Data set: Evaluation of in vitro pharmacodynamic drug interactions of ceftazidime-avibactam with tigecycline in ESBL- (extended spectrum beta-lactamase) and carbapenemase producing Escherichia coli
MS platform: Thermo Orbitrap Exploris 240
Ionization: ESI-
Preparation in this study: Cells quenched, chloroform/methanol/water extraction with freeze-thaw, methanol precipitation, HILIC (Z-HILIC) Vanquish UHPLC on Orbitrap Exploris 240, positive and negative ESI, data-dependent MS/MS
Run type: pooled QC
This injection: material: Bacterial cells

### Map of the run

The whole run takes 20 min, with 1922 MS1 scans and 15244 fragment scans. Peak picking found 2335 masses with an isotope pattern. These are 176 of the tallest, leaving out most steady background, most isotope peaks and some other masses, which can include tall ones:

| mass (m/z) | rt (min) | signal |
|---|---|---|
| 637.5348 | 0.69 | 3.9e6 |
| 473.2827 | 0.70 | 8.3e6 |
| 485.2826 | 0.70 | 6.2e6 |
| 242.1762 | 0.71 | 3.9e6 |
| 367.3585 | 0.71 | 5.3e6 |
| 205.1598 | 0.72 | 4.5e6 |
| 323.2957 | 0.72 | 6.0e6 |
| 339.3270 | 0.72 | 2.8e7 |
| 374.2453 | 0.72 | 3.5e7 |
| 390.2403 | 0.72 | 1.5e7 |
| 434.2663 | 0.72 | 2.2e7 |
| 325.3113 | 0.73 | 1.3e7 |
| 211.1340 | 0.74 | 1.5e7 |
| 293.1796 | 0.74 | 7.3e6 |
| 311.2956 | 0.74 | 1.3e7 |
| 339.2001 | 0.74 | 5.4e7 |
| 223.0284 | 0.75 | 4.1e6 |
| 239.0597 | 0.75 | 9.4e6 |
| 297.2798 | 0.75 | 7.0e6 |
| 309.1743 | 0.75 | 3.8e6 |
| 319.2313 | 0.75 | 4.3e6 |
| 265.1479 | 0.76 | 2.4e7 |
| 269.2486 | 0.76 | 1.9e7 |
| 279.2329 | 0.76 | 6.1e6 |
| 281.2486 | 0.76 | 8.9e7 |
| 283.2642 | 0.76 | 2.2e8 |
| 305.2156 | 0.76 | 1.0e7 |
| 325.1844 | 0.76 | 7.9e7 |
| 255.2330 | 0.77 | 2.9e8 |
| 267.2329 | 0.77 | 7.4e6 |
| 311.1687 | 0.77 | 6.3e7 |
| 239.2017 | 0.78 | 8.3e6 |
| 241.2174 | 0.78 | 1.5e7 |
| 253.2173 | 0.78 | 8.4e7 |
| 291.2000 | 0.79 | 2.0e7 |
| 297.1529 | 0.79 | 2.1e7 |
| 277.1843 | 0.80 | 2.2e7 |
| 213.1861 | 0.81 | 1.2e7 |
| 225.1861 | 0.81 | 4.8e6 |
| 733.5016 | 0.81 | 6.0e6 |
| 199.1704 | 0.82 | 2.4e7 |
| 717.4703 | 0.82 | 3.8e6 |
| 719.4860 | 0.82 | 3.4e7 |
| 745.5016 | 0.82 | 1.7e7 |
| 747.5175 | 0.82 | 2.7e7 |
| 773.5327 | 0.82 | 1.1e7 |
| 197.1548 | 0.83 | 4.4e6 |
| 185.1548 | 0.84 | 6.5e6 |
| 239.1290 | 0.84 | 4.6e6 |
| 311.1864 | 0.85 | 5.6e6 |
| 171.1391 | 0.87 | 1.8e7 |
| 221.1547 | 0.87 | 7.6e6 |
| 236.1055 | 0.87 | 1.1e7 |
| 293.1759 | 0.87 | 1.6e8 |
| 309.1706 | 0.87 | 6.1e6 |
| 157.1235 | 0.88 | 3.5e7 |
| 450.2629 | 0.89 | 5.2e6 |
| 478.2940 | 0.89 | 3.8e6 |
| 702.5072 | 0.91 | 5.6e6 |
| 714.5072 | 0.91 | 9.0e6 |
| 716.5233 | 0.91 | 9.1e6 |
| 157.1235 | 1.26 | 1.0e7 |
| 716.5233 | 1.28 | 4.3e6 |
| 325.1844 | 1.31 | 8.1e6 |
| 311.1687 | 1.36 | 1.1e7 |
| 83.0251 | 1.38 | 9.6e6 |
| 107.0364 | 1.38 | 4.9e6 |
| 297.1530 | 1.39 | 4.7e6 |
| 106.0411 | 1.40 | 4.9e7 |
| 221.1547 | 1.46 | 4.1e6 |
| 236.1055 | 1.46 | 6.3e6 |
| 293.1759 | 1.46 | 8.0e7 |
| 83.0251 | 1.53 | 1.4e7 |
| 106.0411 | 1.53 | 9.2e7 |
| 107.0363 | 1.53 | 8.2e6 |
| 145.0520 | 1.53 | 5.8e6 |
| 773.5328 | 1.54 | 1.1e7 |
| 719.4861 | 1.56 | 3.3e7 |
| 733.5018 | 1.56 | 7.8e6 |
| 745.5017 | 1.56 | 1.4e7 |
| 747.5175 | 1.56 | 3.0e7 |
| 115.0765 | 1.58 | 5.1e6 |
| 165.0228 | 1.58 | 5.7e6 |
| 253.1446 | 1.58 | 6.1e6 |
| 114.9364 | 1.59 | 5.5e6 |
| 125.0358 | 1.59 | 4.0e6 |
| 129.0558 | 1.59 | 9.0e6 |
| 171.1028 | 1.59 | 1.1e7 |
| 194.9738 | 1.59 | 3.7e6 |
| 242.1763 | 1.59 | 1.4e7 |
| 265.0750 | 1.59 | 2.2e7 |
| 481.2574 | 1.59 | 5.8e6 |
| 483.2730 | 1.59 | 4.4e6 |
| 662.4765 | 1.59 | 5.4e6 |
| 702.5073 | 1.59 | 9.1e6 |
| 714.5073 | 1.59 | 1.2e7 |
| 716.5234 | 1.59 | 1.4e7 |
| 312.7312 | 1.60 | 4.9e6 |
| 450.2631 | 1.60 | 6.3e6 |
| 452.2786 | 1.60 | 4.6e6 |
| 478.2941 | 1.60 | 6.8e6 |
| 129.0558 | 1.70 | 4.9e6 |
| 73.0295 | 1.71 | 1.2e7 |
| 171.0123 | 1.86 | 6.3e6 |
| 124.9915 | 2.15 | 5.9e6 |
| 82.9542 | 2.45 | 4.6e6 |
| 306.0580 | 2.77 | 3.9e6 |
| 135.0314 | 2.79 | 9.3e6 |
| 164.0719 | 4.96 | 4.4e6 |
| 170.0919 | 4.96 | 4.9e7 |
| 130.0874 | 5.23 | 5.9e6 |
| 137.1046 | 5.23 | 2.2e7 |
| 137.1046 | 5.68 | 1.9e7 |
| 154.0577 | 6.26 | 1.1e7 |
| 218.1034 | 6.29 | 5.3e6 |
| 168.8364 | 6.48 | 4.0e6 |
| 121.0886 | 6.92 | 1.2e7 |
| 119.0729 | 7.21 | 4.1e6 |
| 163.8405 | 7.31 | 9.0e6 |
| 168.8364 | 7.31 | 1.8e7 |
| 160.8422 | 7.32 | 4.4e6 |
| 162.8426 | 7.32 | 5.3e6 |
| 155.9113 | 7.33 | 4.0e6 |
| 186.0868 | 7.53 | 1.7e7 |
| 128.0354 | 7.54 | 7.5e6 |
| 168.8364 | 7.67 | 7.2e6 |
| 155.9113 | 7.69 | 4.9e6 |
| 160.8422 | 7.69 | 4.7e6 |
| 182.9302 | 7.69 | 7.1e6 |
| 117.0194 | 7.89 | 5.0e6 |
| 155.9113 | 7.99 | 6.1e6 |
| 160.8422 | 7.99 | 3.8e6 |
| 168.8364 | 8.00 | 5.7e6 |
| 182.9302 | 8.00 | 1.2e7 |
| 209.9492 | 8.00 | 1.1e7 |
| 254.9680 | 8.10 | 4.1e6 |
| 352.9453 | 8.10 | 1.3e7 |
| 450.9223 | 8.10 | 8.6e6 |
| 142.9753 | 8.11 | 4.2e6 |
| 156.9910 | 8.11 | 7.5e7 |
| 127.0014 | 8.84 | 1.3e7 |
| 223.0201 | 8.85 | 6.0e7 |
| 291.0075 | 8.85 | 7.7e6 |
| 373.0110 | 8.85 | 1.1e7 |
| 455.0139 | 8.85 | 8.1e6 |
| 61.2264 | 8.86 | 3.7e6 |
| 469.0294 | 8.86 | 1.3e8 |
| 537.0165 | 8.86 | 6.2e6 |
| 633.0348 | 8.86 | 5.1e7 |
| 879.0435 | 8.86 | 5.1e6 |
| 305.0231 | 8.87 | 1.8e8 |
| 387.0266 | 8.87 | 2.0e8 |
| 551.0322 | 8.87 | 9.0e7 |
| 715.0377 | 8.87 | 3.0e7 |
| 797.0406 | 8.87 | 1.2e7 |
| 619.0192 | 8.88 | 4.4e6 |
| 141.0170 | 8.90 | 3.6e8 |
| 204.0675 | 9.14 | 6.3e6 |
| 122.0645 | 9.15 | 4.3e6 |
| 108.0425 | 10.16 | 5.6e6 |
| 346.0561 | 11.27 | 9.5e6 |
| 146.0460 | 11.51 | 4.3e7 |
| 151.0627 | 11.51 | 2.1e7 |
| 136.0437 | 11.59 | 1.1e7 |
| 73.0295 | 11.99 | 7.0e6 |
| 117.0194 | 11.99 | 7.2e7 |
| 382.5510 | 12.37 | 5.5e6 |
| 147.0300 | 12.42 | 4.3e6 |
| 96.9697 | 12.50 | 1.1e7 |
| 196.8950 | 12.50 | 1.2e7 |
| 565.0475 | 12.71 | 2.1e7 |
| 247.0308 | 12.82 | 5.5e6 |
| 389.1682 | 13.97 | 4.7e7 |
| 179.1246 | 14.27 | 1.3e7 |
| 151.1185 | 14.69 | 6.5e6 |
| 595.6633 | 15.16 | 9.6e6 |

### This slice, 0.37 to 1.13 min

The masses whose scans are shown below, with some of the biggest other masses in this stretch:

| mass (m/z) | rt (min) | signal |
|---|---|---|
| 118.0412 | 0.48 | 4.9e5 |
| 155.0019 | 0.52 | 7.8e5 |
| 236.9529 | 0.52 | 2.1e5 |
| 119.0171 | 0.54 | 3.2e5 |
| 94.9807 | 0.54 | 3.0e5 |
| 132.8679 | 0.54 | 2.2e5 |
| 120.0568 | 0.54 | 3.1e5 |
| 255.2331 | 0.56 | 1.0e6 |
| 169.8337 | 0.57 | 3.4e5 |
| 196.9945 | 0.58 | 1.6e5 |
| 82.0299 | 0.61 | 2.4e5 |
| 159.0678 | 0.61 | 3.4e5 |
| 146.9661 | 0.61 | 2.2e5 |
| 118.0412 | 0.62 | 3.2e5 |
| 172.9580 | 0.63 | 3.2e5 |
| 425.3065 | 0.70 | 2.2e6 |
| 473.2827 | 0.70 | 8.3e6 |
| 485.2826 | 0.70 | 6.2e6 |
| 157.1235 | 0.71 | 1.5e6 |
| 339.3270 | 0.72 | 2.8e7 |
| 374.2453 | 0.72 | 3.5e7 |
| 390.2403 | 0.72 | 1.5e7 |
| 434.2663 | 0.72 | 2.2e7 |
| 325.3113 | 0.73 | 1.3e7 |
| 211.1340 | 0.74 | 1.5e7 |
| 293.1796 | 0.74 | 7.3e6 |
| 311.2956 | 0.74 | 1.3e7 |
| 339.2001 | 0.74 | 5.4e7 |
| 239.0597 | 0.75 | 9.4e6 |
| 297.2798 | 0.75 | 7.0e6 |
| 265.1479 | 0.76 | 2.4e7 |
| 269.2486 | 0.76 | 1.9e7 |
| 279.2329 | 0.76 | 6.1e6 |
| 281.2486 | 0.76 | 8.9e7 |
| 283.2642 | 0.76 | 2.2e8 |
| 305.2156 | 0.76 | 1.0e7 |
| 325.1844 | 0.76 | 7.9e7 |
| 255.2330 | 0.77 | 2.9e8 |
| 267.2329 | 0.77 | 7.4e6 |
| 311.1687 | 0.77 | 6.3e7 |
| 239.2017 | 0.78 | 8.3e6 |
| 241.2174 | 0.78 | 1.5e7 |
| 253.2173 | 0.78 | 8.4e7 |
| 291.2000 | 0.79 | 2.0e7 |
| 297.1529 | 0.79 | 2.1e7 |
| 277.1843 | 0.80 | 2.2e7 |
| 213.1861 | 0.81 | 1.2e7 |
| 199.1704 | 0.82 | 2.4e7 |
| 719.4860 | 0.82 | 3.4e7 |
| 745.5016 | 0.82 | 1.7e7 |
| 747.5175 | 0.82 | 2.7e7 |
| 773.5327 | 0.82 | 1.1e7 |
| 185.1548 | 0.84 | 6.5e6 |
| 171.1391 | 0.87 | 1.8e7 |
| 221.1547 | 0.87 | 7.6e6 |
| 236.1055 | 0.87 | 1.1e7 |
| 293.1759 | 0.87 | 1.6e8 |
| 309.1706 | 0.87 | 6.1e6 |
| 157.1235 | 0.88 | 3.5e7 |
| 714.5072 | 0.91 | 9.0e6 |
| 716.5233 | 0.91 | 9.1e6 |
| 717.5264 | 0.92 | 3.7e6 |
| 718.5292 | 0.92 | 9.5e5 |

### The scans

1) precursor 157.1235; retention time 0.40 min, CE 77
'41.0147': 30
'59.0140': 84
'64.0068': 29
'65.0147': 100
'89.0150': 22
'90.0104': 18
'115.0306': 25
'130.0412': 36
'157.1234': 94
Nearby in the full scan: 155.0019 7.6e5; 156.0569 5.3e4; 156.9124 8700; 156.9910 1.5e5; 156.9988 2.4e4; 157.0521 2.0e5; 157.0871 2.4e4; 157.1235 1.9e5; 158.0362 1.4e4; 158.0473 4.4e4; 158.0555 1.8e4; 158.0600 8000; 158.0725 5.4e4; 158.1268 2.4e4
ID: Likely formula C9H18O2 ([M-H]-, ion C9H17O2-). Some main peaks are unassigned, so the spectrum may be mixed. The spectrum may be mixed.

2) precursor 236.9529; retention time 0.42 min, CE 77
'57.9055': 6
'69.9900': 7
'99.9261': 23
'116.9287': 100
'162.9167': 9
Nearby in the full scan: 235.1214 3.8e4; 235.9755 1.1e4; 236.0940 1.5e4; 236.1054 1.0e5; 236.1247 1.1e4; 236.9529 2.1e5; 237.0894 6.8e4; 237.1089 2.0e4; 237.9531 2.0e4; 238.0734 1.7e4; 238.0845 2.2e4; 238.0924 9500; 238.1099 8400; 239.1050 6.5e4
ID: Likely metal adduct ion.

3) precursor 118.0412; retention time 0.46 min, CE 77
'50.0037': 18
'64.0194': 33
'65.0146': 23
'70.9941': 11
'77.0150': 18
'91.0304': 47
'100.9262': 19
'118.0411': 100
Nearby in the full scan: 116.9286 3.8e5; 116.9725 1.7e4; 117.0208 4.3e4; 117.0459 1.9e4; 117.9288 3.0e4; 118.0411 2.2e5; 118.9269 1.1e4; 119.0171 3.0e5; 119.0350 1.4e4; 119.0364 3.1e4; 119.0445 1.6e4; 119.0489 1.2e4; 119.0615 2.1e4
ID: Ion formula C6H4N3-; adduct and structure open.
Assigned peaks: 118.0411: C6H4N3- precursor; 91.0304: C5H3N2-; 77.0150: C4HN2-; 65.0146: C3HN2-; 64.0194: C4H2N-; 50.0037: C3N-

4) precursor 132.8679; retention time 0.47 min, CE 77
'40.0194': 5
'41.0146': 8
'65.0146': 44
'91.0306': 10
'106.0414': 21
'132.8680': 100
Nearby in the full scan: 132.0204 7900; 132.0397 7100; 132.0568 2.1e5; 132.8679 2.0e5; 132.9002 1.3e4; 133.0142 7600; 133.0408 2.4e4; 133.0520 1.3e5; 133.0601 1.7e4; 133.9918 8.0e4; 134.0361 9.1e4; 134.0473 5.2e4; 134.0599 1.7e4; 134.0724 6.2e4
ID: Unassigned.

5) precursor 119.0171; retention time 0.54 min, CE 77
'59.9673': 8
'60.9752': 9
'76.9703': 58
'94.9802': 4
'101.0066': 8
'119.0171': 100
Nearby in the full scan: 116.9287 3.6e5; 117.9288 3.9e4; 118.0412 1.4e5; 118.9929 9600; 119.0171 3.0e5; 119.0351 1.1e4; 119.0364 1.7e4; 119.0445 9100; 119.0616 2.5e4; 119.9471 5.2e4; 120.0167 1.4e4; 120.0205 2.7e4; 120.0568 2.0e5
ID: Ion formula probably C4H7O2S-. Likely class: Sulfonyls.
Assigned peaks: 119.0171: C4H7O2S- precursor; 101.0066: C4H5OS-; 76.9703: CHO2S-; 60.9752: CHOS-

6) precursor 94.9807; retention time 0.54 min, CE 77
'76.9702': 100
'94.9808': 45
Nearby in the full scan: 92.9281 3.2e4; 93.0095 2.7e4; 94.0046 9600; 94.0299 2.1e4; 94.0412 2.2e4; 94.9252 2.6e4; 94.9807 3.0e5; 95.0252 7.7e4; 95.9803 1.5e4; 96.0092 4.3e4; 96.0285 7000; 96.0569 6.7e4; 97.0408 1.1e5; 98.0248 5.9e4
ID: Likely formula CH4O3S ([M-H]-, ion CH3O3S-). This scan alone may not settle the call.
Assigned peaks: 94.9808: CH3O3S- precursor; 76.9702: CHO2S-
Possible structures for CH4O3S [M-H]- (probability): Methanesulfonic acid, CS(=O)(=O)O: 0.29; C=S(=O)(O)O: 0.05; hydroxymethanesulfinic acid, O=S(O)CO: 0.03; not listed: 0.63

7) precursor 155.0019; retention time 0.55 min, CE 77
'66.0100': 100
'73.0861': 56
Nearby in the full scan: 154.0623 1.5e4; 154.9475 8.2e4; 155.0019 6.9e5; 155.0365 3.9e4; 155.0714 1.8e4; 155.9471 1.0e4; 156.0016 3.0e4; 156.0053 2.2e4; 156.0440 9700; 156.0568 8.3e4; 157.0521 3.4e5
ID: Ion formula probably C3H7O5S-. This scan alone may not settle the call.

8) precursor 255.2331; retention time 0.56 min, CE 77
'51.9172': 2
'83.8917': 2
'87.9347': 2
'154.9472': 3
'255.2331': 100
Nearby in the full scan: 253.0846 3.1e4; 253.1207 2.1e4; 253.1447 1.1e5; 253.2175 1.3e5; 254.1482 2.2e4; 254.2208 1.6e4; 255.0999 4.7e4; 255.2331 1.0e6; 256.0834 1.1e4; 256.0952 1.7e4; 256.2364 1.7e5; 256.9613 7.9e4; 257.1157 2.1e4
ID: Ion formula C16H31O2-; adduct and structure open.

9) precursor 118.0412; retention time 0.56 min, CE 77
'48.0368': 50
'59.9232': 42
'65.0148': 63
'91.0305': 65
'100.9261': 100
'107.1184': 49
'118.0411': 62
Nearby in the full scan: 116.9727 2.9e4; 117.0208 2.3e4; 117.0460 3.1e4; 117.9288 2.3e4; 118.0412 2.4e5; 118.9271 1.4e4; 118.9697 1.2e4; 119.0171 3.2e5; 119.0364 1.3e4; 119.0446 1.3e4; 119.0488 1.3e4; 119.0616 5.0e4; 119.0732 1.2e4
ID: Likely formula C6H5N3 ([M-H]-, ion C6H4N3-).

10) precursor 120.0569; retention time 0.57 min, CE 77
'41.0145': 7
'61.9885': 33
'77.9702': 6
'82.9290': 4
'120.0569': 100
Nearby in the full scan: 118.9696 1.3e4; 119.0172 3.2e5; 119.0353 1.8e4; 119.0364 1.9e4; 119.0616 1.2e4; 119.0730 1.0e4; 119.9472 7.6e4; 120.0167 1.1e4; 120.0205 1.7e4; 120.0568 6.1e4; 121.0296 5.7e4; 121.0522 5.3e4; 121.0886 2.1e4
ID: Ion formula C6H6N3-; adduct and structure open. This scan alone may not settle the call. The spectrum may be mixed.

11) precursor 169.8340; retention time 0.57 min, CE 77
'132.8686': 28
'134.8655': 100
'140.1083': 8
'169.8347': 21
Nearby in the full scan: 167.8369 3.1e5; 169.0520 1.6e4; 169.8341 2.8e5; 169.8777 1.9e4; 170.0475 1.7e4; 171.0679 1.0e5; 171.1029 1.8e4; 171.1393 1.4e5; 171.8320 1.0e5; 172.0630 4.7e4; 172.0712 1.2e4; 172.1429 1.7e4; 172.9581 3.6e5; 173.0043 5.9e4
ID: Likely inorganic or metal-containing ion. This scan alone may not settle the call.

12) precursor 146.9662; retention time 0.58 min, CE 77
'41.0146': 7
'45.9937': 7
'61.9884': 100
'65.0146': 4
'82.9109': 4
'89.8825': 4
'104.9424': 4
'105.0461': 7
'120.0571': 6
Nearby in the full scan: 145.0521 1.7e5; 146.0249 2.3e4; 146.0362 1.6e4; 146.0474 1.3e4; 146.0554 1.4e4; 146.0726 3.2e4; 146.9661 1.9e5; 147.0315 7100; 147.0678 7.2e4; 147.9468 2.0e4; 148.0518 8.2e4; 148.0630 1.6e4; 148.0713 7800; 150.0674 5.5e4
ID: Not annotated.

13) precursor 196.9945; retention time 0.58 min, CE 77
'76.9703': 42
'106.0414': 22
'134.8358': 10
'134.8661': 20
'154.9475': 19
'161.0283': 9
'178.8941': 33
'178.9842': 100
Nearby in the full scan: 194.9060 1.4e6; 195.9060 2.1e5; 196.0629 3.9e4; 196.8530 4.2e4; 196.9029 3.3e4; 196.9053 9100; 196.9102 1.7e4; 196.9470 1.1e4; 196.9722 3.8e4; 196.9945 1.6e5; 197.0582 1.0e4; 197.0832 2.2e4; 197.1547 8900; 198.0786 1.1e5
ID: Likely inorganic or metal-containing ion. The spectrum may be mixed.

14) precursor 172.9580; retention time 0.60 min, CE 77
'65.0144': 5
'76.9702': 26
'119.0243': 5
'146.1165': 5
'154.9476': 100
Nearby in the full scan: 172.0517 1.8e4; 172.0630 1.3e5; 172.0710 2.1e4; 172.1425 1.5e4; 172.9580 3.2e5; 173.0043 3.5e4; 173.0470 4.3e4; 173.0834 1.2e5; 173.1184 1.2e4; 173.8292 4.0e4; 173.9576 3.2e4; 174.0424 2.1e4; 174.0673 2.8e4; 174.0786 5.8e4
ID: Ion formula probably C2H5O5S2-. This scan alone may not settle the call.
Assigned peaks: 154.9476: C2H3O4S2-; 76.9702: CHO2S-

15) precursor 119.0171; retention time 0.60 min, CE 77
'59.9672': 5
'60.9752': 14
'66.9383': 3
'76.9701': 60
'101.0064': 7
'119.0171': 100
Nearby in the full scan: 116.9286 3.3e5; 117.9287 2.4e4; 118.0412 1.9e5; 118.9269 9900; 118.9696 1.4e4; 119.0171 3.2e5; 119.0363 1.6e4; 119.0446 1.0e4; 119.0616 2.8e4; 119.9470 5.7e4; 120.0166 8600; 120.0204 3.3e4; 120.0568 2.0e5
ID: Ion formula probably C4H7O2S-. Likely class: Sulfonyls.
Assigned peaks: 119.0171: C4H7O2S- precursor; 101.0064: C4H5OS-; 76.9701: CHO2S-; 60.9752: CHOS-

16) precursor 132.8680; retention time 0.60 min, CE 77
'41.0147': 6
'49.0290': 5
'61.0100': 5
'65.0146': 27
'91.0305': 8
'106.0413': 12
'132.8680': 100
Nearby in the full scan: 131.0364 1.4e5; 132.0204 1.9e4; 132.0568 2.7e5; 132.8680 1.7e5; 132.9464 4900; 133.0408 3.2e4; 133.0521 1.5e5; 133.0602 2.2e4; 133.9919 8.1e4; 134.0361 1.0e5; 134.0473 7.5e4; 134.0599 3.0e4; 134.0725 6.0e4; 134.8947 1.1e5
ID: No annotation. The spectrum may be mixed.

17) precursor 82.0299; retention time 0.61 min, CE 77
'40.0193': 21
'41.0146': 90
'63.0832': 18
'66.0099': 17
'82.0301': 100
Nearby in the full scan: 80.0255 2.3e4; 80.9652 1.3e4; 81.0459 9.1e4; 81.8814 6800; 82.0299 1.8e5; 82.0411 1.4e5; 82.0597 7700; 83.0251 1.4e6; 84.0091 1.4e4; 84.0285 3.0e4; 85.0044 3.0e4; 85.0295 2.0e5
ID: Ion formula C4H4NO-; adduct and structure open. May be an in-source fragment.

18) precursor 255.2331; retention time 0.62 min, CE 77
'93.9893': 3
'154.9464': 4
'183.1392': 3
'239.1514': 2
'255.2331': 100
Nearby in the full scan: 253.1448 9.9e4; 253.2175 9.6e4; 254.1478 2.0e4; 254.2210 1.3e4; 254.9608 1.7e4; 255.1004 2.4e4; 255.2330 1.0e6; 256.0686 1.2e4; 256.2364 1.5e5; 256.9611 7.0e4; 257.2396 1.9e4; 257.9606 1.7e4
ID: Ion formula C16H31O2-; adduct and structure open.

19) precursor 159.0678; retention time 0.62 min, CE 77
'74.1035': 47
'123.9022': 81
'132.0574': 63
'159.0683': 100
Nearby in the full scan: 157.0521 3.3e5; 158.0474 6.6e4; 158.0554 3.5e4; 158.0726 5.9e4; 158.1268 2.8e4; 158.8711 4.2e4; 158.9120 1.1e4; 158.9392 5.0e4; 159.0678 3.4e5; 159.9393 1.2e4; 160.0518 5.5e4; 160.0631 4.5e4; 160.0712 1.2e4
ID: Ion formula C8H7N4-; adduct and structure open. This scan alone may not settle the call.

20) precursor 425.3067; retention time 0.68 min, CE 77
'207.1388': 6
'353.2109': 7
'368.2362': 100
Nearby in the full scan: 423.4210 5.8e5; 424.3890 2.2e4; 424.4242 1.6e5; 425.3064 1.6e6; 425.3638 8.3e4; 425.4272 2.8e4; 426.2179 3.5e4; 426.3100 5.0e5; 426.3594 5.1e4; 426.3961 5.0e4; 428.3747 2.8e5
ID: Likely formula C28H42O3 ([M-H]-, ion C28H41O3-).
Assigned peaks: 368.2362: C24H32O3-•; 207.1388: C13H19O2-
Possible structures for C28H42O3 [M-H]- (probability): CC(C)(C)c1cc(O)cc(C(C)(C)C)c1Oc1c(C(C)(C)C)cc(O)cc1C(C)(C)C: 0.11; CC(C)(C)c1cc(Oc2cc(C(C)(C)C)c(O)c(C(C)(C)C)c2)cc(C(C)(C)C)c1O: 0.08; CC(C)(C)c1cc(Oc2cc(C(C)(C)C)c(O)cc2C(C)(C)C)c(C(C)(C)C)cc1O: 0.04; 3,5-dibutyl-4-(2,6-dibutyl-4-hydroxyphenoxy)phenol, CCCCc1cc(O)cc(CCCC)c1Oc1c(CCCC)cc(O)cc1CCCC: 0.04; not listed: 0.73

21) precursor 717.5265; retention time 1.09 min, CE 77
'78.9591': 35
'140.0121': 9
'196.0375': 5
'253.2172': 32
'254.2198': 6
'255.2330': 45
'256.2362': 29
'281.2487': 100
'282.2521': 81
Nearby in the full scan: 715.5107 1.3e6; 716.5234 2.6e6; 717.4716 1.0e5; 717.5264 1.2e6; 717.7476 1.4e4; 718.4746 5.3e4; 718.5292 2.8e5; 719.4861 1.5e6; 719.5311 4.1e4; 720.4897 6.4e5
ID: Likely the lipid PE 34:1 (C39H76NO8P, [M-H]-). What was isolated is the M+1 isotope of that ion.

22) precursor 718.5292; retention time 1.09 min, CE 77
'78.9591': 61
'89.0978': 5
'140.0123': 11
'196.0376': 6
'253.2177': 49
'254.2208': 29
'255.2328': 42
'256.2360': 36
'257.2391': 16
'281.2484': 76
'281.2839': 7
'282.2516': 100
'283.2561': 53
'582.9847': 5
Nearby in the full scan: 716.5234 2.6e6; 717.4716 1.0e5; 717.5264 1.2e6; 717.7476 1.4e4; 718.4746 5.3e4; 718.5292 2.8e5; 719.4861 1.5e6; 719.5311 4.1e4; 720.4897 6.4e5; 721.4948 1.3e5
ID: Ion formula probably C39H75NO8P-. What was isolated is the M+2 isotope of that ion.

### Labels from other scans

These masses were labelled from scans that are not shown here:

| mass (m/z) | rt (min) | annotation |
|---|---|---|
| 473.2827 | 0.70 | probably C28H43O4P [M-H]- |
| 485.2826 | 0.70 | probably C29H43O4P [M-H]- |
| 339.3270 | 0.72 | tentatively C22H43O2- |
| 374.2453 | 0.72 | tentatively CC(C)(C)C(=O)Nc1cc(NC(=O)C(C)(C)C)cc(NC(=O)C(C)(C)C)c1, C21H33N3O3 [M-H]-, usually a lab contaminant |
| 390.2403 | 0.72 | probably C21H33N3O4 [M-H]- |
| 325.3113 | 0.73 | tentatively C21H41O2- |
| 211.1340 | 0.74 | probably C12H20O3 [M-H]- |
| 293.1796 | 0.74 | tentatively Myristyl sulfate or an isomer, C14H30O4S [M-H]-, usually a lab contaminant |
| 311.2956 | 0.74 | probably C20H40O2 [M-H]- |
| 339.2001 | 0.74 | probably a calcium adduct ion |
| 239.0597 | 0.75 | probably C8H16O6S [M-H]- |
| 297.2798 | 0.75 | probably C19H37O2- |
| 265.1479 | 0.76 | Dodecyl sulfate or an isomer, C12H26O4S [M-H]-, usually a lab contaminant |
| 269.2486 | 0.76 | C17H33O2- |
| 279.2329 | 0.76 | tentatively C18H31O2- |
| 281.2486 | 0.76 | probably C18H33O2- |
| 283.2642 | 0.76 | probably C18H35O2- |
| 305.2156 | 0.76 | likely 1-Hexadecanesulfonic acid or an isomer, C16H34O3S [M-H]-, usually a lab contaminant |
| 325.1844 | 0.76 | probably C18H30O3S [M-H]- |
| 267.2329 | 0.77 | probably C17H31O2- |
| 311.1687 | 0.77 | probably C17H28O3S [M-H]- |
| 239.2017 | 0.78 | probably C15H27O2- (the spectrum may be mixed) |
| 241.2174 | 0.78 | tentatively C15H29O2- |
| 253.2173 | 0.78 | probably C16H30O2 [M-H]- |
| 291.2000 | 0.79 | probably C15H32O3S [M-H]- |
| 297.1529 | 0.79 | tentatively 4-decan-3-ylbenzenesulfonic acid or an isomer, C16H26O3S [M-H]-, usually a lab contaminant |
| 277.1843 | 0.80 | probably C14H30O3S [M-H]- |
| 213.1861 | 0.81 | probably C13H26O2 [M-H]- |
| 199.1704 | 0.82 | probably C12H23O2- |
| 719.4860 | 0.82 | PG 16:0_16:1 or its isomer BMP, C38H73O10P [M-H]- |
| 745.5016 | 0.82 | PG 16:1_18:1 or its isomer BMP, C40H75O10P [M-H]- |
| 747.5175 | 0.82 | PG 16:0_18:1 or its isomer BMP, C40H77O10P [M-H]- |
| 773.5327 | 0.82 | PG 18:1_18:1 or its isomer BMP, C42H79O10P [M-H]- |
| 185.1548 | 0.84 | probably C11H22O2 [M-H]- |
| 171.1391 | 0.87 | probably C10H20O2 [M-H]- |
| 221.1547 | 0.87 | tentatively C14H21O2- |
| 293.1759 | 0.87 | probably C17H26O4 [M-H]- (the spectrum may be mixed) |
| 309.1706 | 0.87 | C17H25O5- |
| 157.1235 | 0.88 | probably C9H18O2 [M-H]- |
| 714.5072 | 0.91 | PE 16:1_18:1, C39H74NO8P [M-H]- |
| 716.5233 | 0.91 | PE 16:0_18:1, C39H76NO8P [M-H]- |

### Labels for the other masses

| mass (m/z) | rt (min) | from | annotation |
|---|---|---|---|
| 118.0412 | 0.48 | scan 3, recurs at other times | C6H4N3- (perhaps background, or a peak's tail) |
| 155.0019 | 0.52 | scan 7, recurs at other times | tentatively C3H7O5S- (perhaps background, or a peak's tail) |
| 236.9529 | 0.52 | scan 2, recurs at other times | probably a metal adduct ion (perhaps background, or a peak's tail) |
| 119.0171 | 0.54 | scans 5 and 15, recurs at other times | tentatively C4H7O2S- (perhaps background, or a peak's tail) |
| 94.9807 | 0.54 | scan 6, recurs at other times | probably CH4O3S [M-H]- (perhaps background, or a peak's tail) |
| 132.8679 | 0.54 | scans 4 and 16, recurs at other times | unassigned (perhaps background, or a peak's tail) |
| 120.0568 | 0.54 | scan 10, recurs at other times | probably C6H6N3- (the spectrum may be mixed) (perhaps background, or a peak's tail) |
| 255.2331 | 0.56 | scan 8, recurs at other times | probably C16H31O2- (perhaps background, or a peak's tail) |
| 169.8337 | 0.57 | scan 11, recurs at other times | probably an inorganic or metal-containing ion (perhaps background, or a peak's tail) |
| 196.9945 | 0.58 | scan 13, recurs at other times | probably an inorganic or metal-containing ion (perhaps background, or a peak's tail) |
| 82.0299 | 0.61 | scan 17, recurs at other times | probably C4H4NO- (perhaps background, or a peak's tail) |
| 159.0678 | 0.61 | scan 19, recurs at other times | probably C8H7N4- (perhaps background, or a peak's tail) |
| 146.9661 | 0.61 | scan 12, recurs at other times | unassigned (perhaps background, or a peak's tail) |
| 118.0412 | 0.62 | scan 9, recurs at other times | probably C6H5N3 [M-H]- (perhaps background, or a peak's tail) |
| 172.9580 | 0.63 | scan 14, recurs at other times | tentatively C2H5O5S2- (perhaps background, or a peak's tail) |
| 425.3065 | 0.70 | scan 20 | probably C28H42O3 [M-H]- |
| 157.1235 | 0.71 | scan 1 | probably C9H18O2 [M-H]- (the spectrum may be mixed) |
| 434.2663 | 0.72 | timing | probably [M+CH3COO]- of the molecule that gives 374.2453 (C21H33N3O3), usually a lab contaminant |
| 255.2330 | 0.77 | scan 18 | probably C16H31O2- |
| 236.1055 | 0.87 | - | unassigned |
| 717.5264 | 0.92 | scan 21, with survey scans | probably an isotope peak of 716.5233 |
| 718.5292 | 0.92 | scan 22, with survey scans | probably an isotope peak of 716.5233 |

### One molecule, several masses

- At 0.72 min, 2 masses probably come from one molecule, tentatively CC(C)(C)C(=O)Nc1cc(NC(=O)C(C)(C)C)cc(NC(=O)C(C)(C)C)c1 (C21H33N3O3), usually a lab contaminant: 374.2453 [M-H]- and 434.2663 [M+CH3COO]-.